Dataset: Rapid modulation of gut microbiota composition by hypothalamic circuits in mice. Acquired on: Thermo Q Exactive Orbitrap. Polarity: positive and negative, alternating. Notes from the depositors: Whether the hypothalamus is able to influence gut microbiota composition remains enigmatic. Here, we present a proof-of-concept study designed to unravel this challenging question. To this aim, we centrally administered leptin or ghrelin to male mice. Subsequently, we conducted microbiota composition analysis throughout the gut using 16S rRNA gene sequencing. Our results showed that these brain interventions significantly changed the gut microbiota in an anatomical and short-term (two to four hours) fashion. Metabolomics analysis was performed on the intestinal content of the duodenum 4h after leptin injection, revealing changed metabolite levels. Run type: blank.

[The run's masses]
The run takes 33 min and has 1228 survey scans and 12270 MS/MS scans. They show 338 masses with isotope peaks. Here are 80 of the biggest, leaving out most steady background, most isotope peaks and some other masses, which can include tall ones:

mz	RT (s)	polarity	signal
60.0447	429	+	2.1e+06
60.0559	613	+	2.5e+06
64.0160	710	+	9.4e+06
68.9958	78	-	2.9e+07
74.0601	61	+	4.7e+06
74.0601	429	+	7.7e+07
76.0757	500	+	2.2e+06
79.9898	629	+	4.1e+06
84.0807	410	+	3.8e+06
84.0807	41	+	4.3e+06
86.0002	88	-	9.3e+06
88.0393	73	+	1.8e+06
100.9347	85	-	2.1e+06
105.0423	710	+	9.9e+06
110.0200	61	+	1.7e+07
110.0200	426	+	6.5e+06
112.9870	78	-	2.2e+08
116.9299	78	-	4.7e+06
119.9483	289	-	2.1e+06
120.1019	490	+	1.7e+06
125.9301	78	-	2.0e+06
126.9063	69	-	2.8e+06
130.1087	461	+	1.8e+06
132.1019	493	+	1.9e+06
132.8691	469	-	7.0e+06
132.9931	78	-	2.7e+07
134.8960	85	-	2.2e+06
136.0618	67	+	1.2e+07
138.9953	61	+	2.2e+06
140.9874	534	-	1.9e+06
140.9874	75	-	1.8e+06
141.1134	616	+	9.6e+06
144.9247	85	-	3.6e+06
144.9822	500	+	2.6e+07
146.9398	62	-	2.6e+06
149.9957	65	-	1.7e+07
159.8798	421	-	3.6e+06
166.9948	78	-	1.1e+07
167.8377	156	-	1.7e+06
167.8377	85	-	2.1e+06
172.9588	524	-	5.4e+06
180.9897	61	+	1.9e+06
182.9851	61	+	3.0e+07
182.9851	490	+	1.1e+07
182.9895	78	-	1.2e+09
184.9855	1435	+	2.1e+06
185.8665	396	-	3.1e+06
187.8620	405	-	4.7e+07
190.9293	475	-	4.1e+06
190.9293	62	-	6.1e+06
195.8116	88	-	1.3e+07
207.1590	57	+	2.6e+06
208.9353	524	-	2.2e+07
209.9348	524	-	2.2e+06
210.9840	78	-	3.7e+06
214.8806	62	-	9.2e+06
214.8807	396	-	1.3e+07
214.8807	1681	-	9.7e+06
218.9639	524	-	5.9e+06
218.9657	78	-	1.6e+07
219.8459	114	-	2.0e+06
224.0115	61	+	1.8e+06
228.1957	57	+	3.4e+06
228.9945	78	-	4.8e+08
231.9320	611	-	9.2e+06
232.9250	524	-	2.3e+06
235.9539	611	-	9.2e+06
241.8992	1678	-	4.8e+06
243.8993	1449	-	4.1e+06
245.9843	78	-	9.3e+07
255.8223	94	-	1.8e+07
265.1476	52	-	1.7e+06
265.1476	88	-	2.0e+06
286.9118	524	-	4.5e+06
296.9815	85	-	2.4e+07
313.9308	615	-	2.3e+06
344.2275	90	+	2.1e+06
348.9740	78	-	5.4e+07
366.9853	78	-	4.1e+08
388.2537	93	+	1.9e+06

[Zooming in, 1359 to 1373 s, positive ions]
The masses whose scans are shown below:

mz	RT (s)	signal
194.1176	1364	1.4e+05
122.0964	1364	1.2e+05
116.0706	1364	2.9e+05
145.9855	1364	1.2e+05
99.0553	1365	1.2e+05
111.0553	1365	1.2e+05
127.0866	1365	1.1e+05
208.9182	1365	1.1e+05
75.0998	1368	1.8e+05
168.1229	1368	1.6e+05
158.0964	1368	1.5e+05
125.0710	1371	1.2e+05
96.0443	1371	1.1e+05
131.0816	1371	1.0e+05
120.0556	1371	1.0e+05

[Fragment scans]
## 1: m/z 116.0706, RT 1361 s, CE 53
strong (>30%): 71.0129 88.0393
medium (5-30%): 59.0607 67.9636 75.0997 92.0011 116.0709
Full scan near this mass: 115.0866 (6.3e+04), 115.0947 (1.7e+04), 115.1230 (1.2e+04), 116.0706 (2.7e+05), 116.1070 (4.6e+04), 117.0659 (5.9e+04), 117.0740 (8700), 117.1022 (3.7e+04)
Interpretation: C5H10NO2+; most likely C5H9NO2 as [M+H]+. No structure assigned.
Annotated peaks:
71.0129 C3H3O2+ (loss of C2H7N)
88.0393 C3H6NO2+ (loss of C2H4)
116.0709 C5H10NO2+ precursor
Chance of each structure for C5H9NO2 [M+H]+:
3-ethoxyprop-2-enamide, CCOC=CC(N)=O, p=0.12
none of these, p=0.88

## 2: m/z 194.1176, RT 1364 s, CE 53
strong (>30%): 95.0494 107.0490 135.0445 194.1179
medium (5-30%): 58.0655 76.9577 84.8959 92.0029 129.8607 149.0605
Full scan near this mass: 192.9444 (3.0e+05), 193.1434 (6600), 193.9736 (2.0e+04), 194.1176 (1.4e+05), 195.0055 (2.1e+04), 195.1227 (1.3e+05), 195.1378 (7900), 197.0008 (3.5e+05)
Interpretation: Mass differences fit C2H7N to 149.0605, C3H9N to 135.0445. No confident formula. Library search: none.

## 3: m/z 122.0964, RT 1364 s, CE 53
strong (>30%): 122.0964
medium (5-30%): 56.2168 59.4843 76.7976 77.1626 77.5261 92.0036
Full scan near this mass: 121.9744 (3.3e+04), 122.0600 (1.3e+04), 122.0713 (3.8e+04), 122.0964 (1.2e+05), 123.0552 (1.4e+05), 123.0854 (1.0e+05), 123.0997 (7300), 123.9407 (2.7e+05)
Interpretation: Composition C8H12N+; not identified further. A better scan would help confirm this.

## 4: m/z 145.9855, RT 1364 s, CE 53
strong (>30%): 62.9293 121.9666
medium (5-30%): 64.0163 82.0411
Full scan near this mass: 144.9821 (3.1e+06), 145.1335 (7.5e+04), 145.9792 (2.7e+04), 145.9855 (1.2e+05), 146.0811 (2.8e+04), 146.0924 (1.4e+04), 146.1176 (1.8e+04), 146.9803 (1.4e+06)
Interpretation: Likely inorganic or metal-containing ion.

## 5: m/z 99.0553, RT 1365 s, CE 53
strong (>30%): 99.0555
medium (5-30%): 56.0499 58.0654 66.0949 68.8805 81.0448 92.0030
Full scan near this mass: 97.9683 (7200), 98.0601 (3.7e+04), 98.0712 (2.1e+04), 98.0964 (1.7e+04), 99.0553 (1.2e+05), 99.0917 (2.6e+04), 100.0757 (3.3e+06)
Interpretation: Composition C4H7N2O+; not identified further. This ion alone may not settle the call.

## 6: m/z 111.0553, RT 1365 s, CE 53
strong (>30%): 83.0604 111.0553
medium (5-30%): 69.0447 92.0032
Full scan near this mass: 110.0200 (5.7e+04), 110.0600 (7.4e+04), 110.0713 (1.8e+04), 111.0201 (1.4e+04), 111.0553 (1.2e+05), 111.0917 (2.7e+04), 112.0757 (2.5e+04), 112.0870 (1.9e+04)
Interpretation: Composition C5H7N2O+; not identified further.
Annotated peaks:
69.0447 C3H5N2+ (loss of C2H2O)
83.0604 C4H7N2+ (loss of CO)
111.0553 C5H7N2O+ precursor
Chance of each structure for C5H6N2O [M+H]+:
1-Acetylimidazole, CC(=O)n1ccnc1, p=0.24
none of these, p=0.76

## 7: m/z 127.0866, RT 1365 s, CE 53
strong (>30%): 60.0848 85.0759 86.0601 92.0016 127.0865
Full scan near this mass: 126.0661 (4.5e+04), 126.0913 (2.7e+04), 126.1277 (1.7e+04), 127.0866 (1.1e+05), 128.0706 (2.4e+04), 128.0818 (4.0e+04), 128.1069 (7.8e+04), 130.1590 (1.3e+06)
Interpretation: Composition C6H11N2O+; not identified further.
Annotated peaks:
85.0759 C4H9N2+ (loss of C2H2O)
86.0601 C4H8NO+ (loss of C2H3N)
127.0865 C6H11N2O+ precursor

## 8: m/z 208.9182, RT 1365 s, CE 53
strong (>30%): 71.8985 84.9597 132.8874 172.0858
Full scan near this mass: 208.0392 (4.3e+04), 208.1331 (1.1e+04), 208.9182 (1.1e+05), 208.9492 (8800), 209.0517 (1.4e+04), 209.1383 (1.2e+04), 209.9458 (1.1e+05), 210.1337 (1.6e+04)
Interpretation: Likely inorganic or metal-containing ion.

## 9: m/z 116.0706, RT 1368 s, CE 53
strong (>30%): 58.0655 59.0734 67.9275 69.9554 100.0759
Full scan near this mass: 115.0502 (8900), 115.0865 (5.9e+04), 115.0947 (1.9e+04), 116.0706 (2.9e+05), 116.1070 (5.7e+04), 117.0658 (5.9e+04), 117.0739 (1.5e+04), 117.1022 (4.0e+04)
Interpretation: Composition C5H10NO2+; not identified further.
Annotated peaks:
58.0655 C3H8N+ (loss of C2H2O2)

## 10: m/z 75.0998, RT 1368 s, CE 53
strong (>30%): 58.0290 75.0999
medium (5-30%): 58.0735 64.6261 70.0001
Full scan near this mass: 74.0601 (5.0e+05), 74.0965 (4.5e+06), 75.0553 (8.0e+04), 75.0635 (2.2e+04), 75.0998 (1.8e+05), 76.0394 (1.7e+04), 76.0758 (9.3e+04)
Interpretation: Best ion formula, uncertain: C4H12N+. The selected precursor is its M+1 isotope peak.

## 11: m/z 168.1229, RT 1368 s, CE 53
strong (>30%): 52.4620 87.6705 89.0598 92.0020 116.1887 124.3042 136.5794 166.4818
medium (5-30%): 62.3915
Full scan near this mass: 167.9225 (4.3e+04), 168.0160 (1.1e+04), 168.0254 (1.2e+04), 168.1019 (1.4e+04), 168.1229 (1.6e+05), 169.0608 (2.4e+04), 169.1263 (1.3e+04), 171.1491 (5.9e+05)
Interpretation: Composition C6H18NO4+; not identified further. This ion alone may not settle the call. Much of the strong signal is not assigned to this ion.

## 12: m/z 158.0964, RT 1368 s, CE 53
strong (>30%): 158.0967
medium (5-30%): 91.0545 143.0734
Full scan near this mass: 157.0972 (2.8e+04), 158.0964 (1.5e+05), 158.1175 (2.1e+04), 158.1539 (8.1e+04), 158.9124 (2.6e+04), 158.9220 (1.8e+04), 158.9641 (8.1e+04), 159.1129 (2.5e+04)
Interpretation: Composition C11H12N+; not identified further. A better scan would help confirm this.
Annotated peaks:
91.0545 C7H7+ (loss of C4H5N)
143.0734 C10H9N+•
158.0967 C11H12N+ precursor
Chance of each structure:
Cc1ccc2ccccc2[n+]1C as [M]+, p=0.05
2,6-Dimethylquinoline, Cc1ccc2nc(C)ccc2c1 as [M+H]+, p=0.04
2,4-dimethylquinoline, Cc1cc(C)c2ccccc2n1 as [M+H]+, p=0.03
2-methylnaphthalen-1-amine, Cc1ccc2ccccc2c1N as [M+H]+, p=0.03
none of these, p=0.85

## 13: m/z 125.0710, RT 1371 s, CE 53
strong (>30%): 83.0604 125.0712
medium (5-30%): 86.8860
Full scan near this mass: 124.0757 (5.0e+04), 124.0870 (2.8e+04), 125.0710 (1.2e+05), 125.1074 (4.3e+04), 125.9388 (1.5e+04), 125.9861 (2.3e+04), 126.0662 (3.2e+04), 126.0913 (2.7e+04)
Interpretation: C6H9N2O+; most likely C6H8N2O as [M+H]+. No structure assigned. A better scan would help confirm this.
Annotated peaks:
83.0604 C4H7N2+ (loss of C2H2O)
125.0712 C6H9N2O+ precursor

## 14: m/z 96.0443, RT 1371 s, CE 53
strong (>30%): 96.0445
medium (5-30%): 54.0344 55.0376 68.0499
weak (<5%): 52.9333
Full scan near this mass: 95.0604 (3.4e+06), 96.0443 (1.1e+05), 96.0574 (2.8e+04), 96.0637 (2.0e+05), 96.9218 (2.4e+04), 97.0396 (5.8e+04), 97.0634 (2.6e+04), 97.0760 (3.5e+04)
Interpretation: Composition C5H6NO+; not identified further. The spectrum may be mixed.

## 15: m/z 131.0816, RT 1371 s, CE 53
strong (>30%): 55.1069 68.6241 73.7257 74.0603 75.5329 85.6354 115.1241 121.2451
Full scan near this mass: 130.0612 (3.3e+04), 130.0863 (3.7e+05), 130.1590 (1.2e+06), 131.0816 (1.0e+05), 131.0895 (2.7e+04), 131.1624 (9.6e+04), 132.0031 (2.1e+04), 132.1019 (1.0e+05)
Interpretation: Best ion formula, uncertain: C5H11N2O2+. This ion alone may not settle the call. Much of the strong signal is not assigned to this ion. The spectrum may be mixed.

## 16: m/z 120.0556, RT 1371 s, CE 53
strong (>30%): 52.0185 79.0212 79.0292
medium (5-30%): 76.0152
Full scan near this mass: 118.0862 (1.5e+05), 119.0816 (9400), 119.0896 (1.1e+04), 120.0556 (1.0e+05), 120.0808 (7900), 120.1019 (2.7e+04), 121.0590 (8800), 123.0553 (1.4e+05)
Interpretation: Composition C6H6N3+; not identified further.
Annotated peaks:
52.0185 C3H2N+ (loss of C3H4N2)
79.0292 C4H3N2+ (loss of C2H3N)

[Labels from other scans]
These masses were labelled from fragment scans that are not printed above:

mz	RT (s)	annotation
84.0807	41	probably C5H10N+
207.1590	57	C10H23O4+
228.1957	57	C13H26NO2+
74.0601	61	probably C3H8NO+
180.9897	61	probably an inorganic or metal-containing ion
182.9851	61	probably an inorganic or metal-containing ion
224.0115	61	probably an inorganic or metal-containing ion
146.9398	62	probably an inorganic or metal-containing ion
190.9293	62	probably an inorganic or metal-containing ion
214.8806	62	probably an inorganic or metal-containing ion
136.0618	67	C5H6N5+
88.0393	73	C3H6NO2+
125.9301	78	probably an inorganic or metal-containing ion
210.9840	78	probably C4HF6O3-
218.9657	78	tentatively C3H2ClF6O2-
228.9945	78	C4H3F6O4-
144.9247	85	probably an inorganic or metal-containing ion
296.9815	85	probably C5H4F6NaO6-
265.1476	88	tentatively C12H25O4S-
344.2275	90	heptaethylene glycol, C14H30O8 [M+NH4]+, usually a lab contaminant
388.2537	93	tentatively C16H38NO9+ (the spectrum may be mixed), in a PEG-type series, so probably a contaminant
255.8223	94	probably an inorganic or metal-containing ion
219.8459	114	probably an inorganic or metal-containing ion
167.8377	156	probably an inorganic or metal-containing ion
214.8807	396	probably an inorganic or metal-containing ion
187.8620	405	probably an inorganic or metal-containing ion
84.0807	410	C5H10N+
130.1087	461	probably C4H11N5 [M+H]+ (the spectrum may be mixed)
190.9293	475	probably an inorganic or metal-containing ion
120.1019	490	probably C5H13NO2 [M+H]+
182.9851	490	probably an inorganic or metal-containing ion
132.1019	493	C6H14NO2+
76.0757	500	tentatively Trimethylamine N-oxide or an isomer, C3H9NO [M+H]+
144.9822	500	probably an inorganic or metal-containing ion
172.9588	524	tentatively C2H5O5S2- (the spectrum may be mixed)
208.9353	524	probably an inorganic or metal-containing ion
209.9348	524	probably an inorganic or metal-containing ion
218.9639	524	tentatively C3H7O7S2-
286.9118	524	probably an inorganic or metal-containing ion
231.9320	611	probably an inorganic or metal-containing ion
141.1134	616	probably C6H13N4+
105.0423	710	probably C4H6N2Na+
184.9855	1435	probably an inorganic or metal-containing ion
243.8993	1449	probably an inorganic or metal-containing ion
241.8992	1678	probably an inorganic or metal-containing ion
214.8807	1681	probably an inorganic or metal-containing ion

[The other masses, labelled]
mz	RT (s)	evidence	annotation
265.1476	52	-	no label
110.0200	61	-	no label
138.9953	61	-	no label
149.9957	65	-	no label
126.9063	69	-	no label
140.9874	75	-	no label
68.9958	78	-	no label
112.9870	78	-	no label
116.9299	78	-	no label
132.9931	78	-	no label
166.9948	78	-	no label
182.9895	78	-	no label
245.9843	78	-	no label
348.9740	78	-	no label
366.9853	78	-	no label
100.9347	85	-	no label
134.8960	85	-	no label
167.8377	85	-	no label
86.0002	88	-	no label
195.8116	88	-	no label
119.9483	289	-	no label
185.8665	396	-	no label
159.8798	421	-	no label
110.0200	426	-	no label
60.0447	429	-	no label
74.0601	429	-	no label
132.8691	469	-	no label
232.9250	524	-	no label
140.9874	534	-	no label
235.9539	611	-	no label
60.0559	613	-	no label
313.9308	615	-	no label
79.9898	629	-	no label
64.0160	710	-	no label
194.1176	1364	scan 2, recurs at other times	no label (perhaps background, or a peak's tail)
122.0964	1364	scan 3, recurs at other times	probably C8H12N+ (perhaps background, or a peak's tail)
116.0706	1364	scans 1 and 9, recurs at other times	probably C5H9NO2 [M+H]+ (perhaps background, or a peak's tail)
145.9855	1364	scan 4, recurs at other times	probably an inorganic or metal-containing ion (perhaps background, or a peak's tail)
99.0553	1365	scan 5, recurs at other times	probably C4H7N2O+ (perhaps background, or a peak's tail)
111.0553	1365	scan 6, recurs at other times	C5H7N2O+ (perhaps background, or a peak's tail)
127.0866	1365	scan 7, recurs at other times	C6H11N2O+ (perhaps background, or a peak's tail)
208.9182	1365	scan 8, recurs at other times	probably an inorganic or metal-containing ion (perhaps background, or a peak's tail)
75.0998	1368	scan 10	perhaps an isotope peak of C4H12N+
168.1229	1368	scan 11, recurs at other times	probably C6H18NO4+ (the spectrum may be mixed) (perhaps background, or a peak's tail)
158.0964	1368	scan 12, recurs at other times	probably C11H12N+ (perhaps background, or a peak's tail)
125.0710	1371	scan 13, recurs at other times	probably C6H8N2O [M+H]+ (perhaps background, or a peak's tail)
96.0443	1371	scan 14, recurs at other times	probably C5H6NO+ (the spectrum may be mixed) (perhaps background, or a peak's tail)
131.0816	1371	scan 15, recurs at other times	tentatively C5H11N2O2+ (the spectrum may be mixed) (perhaps background, or a peak's tail)
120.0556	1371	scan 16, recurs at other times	C6H6N3+ (perhaps background, or a peak's tail)